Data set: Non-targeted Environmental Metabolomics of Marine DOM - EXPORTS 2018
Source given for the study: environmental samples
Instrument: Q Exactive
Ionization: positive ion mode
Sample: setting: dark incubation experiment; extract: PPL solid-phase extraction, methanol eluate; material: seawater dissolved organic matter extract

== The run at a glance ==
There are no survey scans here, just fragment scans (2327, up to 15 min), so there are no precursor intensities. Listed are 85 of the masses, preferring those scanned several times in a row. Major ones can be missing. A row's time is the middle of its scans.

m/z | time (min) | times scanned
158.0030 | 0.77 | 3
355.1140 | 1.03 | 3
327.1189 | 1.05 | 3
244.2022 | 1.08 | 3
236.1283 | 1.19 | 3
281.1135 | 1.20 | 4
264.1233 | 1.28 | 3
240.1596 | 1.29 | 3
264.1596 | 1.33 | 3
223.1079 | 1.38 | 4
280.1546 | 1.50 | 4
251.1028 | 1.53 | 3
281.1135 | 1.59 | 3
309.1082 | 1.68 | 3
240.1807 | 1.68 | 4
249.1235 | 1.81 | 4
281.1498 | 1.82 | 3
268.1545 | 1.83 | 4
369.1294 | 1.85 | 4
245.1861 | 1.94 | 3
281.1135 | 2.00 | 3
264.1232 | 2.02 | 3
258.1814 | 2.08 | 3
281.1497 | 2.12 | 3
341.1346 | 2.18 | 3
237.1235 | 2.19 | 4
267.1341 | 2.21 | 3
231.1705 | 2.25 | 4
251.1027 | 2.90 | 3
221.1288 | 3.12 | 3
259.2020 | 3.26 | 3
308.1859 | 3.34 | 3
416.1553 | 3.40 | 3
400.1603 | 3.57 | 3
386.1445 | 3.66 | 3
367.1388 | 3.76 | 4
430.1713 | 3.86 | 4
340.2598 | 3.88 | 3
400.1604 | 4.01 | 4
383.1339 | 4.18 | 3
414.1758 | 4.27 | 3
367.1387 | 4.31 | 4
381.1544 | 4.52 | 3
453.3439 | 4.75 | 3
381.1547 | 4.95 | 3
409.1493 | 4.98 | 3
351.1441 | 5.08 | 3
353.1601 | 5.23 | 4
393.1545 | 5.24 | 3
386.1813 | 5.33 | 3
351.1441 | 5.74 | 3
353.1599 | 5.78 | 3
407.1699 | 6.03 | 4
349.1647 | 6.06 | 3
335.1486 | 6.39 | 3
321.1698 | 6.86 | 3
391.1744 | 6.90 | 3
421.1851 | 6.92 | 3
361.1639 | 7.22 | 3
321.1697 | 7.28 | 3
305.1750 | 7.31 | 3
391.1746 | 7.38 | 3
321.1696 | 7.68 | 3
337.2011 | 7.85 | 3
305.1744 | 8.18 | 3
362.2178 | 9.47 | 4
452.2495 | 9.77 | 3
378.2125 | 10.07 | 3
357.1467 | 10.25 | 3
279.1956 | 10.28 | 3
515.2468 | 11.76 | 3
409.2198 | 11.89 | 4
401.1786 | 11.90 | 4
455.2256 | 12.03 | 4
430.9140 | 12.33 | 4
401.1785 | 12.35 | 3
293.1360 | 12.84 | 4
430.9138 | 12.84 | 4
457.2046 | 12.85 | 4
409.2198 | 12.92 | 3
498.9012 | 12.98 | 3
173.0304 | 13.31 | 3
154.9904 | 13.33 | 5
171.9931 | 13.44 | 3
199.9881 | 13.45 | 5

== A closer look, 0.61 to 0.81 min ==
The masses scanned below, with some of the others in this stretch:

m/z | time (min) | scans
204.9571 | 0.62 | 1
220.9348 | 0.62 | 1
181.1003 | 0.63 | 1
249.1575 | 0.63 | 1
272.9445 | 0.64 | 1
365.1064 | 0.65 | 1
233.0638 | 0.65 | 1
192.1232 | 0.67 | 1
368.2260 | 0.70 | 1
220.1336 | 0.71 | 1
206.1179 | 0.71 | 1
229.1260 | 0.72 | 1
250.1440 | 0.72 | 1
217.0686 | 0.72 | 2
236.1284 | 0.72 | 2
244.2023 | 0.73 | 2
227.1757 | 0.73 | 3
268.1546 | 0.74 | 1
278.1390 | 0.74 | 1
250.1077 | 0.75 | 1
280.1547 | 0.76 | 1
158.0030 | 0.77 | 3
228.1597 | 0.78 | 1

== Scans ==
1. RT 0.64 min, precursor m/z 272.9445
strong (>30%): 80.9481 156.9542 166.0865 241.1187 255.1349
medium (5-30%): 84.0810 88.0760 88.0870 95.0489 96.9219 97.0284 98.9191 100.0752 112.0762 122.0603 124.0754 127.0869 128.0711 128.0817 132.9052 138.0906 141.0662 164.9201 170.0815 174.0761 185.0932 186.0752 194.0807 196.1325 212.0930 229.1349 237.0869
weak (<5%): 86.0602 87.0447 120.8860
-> Likely inorganic or metal-containing ion. This scan alone may not settle the call.

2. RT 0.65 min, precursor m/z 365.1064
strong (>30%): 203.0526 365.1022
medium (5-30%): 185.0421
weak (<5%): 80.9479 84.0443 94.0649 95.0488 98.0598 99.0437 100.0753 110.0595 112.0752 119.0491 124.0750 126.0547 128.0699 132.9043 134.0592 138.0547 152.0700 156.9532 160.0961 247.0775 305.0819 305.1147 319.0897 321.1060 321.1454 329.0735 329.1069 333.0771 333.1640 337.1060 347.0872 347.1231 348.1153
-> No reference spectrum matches. No formula scored well. Precursor loses C6H10O5 to 203.0526, C6H12O6 to 185.0421. Low-mass fragments fit 126.0547 C6H8NO2+, 100.0753 C5H10NO+, 98.0598 C5H8NO+.

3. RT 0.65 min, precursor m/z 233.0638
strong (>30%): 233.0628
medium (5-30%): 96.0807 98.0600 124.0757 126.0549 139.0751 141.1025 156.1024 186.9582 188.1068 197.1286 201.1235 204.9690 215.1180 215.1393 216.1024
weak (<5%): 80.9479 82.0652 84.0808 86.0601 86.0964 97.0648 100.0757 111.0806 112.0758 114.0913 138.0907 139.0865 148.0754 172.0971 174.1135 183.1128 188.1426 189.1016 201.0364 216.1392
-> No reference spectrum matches. No formula scored well. Precursor loses CH4O to 201.0364. Low-mass fragments fit 126.0549 C6H8NO2+, 112.0758 C6H10NO+, 98.0600 C5H8NO+, 97.0648 C6H9O+, 86.0601 C4H8NO+, 82.0652 C5H8N+.

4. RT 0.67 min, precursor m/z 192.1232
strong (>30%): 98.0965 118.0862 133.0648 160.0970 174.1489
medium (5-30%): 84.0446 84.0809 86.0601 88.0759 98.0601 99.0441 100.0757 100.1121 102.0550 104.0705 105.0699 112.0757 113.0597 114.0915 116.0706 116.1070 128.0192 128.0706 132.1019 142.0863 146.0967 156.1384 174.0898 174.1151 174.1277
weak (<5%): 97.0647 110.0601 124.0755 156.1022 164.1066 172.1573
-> C8H18NO4+; most likely C8H17NO4 as [M+H]+. No structure assigned.
Peak formulas, by exact mass:
160.0970 C7H14NO3+
156.1022 C8H14NO2+
142.0863 C7H12NO2+
132.1019 C6H14NO2+
128.0706 C6H10NO2+
124.0755 C7H10NO+
118.0862 C5H12NO2+
116.1070 C6H14NO+
116.0706 C5H10NO2+
114.0915 C6H12NO+
113.0597 C6H9O2+
112.0757 C6H10NO+
110.0601 C6H8NO+
104.0705 C4H10NO2+
102.0550 C4H8NO2+
100.1121 C6H14N+
100.0757 C5H10NO+
99.0441 C5H7O2+
98.0965 C6H12N+
98.0601 C5H8NO+
97.0647 C6H9O+
88.0759 C4H10NO+
86.0601 C4H8NO+
84.0809 C5H10N+
84.0446 C4H6NO+

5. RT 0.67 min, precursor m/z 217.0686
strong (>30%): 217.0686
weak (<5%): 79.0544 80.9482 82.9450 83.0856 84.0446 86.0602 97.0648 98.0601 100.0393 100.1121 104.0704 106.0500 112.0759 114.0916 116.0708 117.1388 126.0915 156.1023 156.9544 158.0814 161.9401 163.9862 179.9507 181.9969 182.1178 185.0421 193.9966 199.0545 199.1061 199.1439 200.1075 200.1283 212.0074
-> Likely inorganic or metal-containing ion. This scan alone may not settle the call.

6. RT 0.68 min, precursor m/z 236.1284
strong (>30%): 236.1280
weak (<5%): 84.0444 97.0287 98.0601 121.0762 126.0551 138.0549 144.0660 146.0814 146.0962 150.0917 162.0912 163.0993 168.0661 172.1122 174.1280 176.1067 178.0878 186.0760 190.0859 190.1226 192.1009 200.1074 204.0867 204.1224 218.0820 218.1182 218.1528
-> Ion formula C13H18NO3+; adduct and structure open.
Peak formulas, by exact mass:
236.1280 C13H18NO3+ (precursor)
218.1182 C13H16NO2+
200.1074 C13H14NO+
190.1226 C12H16NO+
190.0859 C11H12NO2+
176.1067 C11H14NO+
174.1280 C12H16N+
172.1122 C12H14N+
168.0661 C8H10NO3+
163.0993 C10H13NO+•
162.0912 C10H12NO+
150.0917 C9H12NO+
146.0962 C10H12N+
146.0814 C6H12NO3+
144.0660 C6H10NO3+
138.0549 C7H8NO2+
126.0551 C6H8NO2+
98.0601 C5H8NO+
97.0287 C5H5O2+
84.0444 C4H6NO+

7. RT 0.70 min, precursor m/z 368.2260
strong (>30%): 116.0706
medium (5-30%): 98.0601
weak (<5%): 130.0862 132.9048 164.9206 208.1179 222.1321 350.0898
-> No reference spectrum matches. Formula candidates: C20H34NO3S+, score 0.35. Low-mass fragments fit 116.0706 C5H10NO2+, 98.0601 C5H8NO+.

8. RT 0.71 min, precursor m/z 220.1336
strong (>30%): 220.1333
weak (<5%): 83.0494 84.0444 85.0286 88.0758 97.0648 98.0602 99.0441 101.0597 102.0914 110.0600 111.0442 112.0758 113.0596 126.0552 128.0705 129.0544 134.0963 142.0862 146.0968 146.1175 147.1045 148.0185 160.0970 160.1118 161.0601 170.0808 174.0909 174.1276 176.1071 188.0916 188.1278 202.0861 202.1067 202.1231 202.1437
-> Ion formula C13H18NO2+; adduct and structure open.
Peak formulas, by exact mass:
220.1333 C13H18NO2+ (precursor)
202.1231 C13H16NO+
176.1071 C11H14NO+
174.1276 C12H16N+
174.0909 C11H12NO+
161.0601 C10H9O2+
160.1118 C11H14N+
147.1045 C10H13N+•
146.0968 C10H12N+
142.0862 C7H12NO2+
134.0963 C9H12N+
128.0705 C6H10NO2+
126.0552 C6H8NO2+
113.0596 C6H9O2+
112.0758 C6H10NO+
111.0442 C6H7O2+
110.0600 C6H8NO+
102.0914 C5H12NO+
101.0597 C5H9O2+
99.0441 C5H7O2+
98.0602 C5H8NO+
97.0648 C6H9O+
88.0758 C4H10NO+
85.0286 C4H5O2+
84.0444 C4H6NO+
83.0494 C5H7O+

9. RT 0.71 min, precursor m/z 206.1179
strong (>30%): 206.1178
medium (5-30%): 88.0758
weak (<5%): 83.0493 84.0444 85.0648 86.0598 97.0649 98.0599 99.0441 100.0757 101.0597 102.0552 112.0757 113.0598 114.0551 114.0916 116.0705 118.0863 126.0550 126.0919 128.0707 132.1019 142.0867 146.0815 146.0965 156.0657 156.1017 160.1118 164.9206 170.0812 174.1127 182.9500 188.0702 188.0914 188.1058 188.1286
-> Ion formula C12H16NO2+; adduct and structure open. This scan alone may not settle the call.
Peak formulas, by exact mass:
206.1178 C12H16NO2+ (precursor)
160.1118 C11H14N+
156.1017 C8H14NO2+
146.0965 C10H12N+
142.0867 C7H12NO2+
128.0707 C6H10NO2+
126.0919 C7H12NO+
126.0550 C6H8NO2+
118.0863 C5H12NO2+
116.0705 C5H10NO2+
114.0916 C6H12NO+
114.0551 C5H8NO2+
113.0598 C6H9O2+
112.0757 C6H10NO+
102.0552 C4H8NO2+
101.0597 C5H9O2+
100.0757 C5H10NO+
99.0441 C5H7O2+
98.0599 C5H8NO+
97.0649 C6H9O+
88.0758 C4H10NO+
86.0598 C4H8NO+
85.0648 C5H9O+
84.0444 C4H6NO+
83.0493 C5H7O+

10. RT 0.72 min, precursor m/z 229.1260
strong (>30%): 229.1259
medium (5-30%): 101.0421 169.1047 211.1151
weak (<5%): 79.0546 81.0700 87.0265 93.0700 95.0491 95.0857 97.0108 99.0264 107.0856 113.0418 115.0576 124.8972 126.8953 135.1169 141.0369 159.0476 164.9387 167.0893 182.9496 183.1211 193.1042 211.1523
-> Ion formula C12H21O2S+; adduct and structure open.
Peak formulas, by exact mass:
229.1259 C12H21O2S+ (precursor)
211.1151 C12H19OS+
183.1211 C11H19S+
169.1047 C10H17S+
167.0893 C10H15S+
159.0476 C7H11O2S+
141.0369 C7H9OS+
135.1169 C10H15+
115.0576 C6H11S+
113.0418 C6H9S+
101.0421 C5H9S+

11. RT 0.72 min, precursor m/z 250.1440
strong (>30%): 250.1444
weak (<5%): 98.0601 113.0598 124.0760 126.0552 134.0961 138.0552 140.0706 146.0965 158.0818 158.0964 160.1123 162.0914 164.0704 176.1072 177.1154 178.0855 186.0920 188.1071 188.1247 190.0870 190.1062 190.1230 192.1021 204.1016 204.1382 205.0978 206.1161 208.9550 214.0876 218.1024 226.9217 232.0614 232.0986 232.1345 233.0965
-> Ion formula C14H20NO3+; adduct and structure open.
Peak formulas, by exact mass:
250.1444 C14H20NO3+ (precursor)
204.1382 C13H18NO+
204.1016 C12H14NO2+
192.1021 C11H14NO2+
190.1230 C12H16NO+
190.0870 C11H12NO2+
188.1071 C12H14NO+
186.0920 C12H12NO+
178.0855 C10H12NO2+
177.1154 C11H15NO+•
176.1072 C11H14NO+
164.0704 C9H10NO2+
162.0914 C10H12NO+
160.1123 C11H14N+
158.0964 C11H12N+
158.0818 C7H12NO3+
146.0965 C10H12N+
140.0706 C7H10NO2+
138.0552 C7H8NO2+
134.0961 C9H12N+
126.0552 C6H8NO2+
124.0760 C7H10NO+
113.0598 C6H9O2+
98.0601 C5H8NO+

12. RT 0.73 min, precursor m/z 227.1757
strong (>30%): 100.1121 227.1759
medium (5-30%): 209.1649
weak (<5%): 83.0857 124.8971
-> Ion formula C12H23N2O2+; adduct and structure open.
Peak formulas, by exact mass:
227.1759 C12H23N2O2+ (precursor)
209.1649 C12H21N2O+
100.1121 C6H14N+
83.0857 C6H11+

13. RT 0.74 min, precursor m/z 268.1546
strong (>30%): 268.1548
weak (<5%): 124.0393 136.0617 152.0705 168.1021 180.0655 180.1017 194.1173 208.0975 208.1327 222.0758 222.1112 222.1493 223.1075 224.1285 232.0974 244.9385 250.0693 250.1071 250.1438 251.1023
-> C14H22NO4+; most likely C14H21NO4 as [M+H]+. No structure assigned.
Ranked candidates for C14H21NO4 [M+H]+:
diethofencarb, CCOc1ccc(NC(=O)OC(C)C)cc1OCC: 44%
other: 56%
Peak formulas, by exact mass:
268.1548 C14H22NO4+ (precursor)
250.1438 C14H20NO3+
224.1285 C12H18NO3+
222.1493 C13H20NO2+
208.1327 C12H18NO2+
208.0975 C11H14NO3+
194.1173 C11H16NO2+
180.1017 C10H14NO2+
180.0655 C9H10NO3+
168.1021 C9H14NO2+
152.0705 C8H10NO2+
124.0393 C6H6NO2+

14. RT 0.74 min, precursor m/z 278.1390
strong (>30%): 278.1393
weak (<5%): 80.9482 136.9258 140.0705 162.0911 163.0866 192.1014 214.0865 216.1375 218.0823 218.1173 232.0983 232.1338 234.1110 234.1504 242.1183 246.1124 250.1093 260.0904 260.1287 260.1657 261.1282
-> Ion formula C15H20NO4+; adduct and structure open.
Peak formulas, by exact mass:
278.1393 C15H20NO4+ (precursor)
260.1287 C15H18NO3+
246.1124 C14H16NO3+
242.1183 C15H16NO2+
232.1338 C14H18NO2+
218.1173 C13H16NO2+
218.0823 C12H12NO3+
216.1375 C14H18NO+
214.0865 C13H12NO2+
192.1014 C11H14NO2+
162.0911 C10H12NO+
140.0705 C7H10NO2+

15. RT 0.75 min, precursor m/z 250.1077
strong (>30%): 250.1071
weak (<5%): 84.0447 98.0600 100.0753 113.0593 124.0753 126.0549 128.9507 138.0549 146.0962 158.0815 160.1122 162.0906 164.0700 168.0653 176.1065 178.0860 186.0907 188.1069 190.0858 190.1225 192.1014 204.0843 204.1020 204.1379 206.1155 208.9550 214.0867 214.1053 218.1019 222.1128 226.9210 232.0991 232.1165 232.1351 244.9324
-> Ion formula C13H16NO4+; adduct and structure open.
Peak formulas, by exact mass:
250.1071 C13H16NO4+ (precursor)
222.1128 C12H16NO3+
214.0867 C13H12NO2+
204.1020 C12H14NO2+
192.1014 C11H14NO2+
190.0858 C11H12NO2+
188.1069 C12H14NO+
186.0907 C12H12NO+
178.0860 C10H12NO2+
176.1065 C11H14NO+
168.0653 C8H10NO3+
164.0700 C9H10NO2+
162.0906 C10H12NO+
160.1122 C11H14N+
158.0815 C7H12NO3+
146.0962 C10H12N+
138.0549 C7H8NO2+
126.0549 C6H8NO2+
124.0753 C7H10NO+
113.0593 C6H9O2+
100.0753 C5H10NO+
98.0600 C5H8NO+
84.0447 C4H6NO+

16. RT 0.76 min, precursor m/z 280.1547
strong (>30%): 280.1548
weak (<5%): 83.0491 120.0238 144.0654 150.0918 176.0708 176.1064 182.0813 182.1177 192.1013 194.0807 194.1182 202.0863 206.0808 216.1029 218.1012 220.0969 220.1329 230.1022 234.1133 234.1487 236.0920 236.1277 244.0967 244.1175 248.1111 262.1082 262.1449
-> Ion formula probably C15H22NO4+.
Peak formulas, by exact mass:
280.1548 C15H22NO4+ (precursor)
262.1449 C15H20NO3+
236.1277 C13H18NO3+
236.0920 C12H14NO4+
234.1487 C14H20NO2+
234.1133 C13H16NO3+
220.1329 C13H18NO2+
220.0969 C12H14NO3+
216.1029 C13H14NO2+
206.0808 C11H12NO3+
202.0863 C12H12NO2+
194.1182 C11H16NO2+
194.0807 C10H12NO3+
192.1013 C11H14NO2+
182.1177 C10H16NO2+
182.0813 C9H12NO3+
176.1064 C11H14NO+
176.0708 C10H10NO2+
150.0918 C9H12NO+
144.0654 C6H10NO3+
83.0491 C5H7O+

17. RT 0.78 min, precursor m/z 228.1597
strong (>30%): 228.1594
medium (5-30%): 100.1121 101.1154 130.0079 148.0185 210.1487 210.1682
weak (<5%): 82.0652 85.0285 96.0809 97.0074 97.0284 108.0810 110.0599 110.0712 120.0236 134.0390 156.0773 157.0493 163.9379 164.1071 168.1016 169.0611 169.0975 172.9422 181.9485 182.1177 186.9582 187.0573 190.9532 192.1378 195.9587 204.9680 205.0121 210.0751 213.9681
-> Ion formula C12H22NO3+; adduct and structure open. This scan alone may not settle the call.

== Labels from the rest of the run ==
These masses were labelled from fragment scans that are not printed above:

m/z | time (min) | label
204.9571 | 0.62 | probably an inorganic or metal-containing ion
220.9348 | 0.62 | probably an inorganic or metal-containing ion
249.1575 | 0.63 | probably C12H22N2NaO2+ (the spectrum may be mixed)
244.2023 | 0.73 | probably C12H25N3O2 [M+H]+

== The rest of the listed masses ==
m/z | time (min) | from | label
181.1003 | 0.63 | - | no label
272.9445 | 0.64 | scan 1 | probably an inorganic or metal-containing ion
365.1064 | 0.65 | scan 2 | no label
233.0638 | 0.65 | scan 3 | no label
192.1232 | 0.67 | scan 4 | probably C8H17NO4 [M+H]+
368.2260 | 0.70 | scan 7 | no label
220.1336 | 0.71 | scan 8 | C13H18NO2+
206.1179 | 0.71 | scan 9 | probably C12H16NO2+
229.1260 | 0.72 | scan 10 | C12H21O2S+
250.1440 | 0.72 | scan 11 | C14H20NO3+
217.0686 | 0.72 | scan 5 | probably an inorganic or metal-containing ion
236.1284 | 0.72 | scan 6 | C13H18NO3+
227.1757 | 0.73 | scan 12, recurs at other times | C12H23N2O2+ (perhaps background, or a peak's tail)
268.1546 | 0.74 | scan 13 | probably C14H21NO4 [M+H]+
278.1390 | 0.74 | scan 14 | C15H20NO4+
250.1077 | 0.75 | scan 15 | C13H16NO4+
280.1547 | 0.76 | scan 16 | tentatively C15H22NO4+
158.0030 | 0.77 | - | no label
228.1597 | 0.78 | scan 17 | probably C12H22NO3+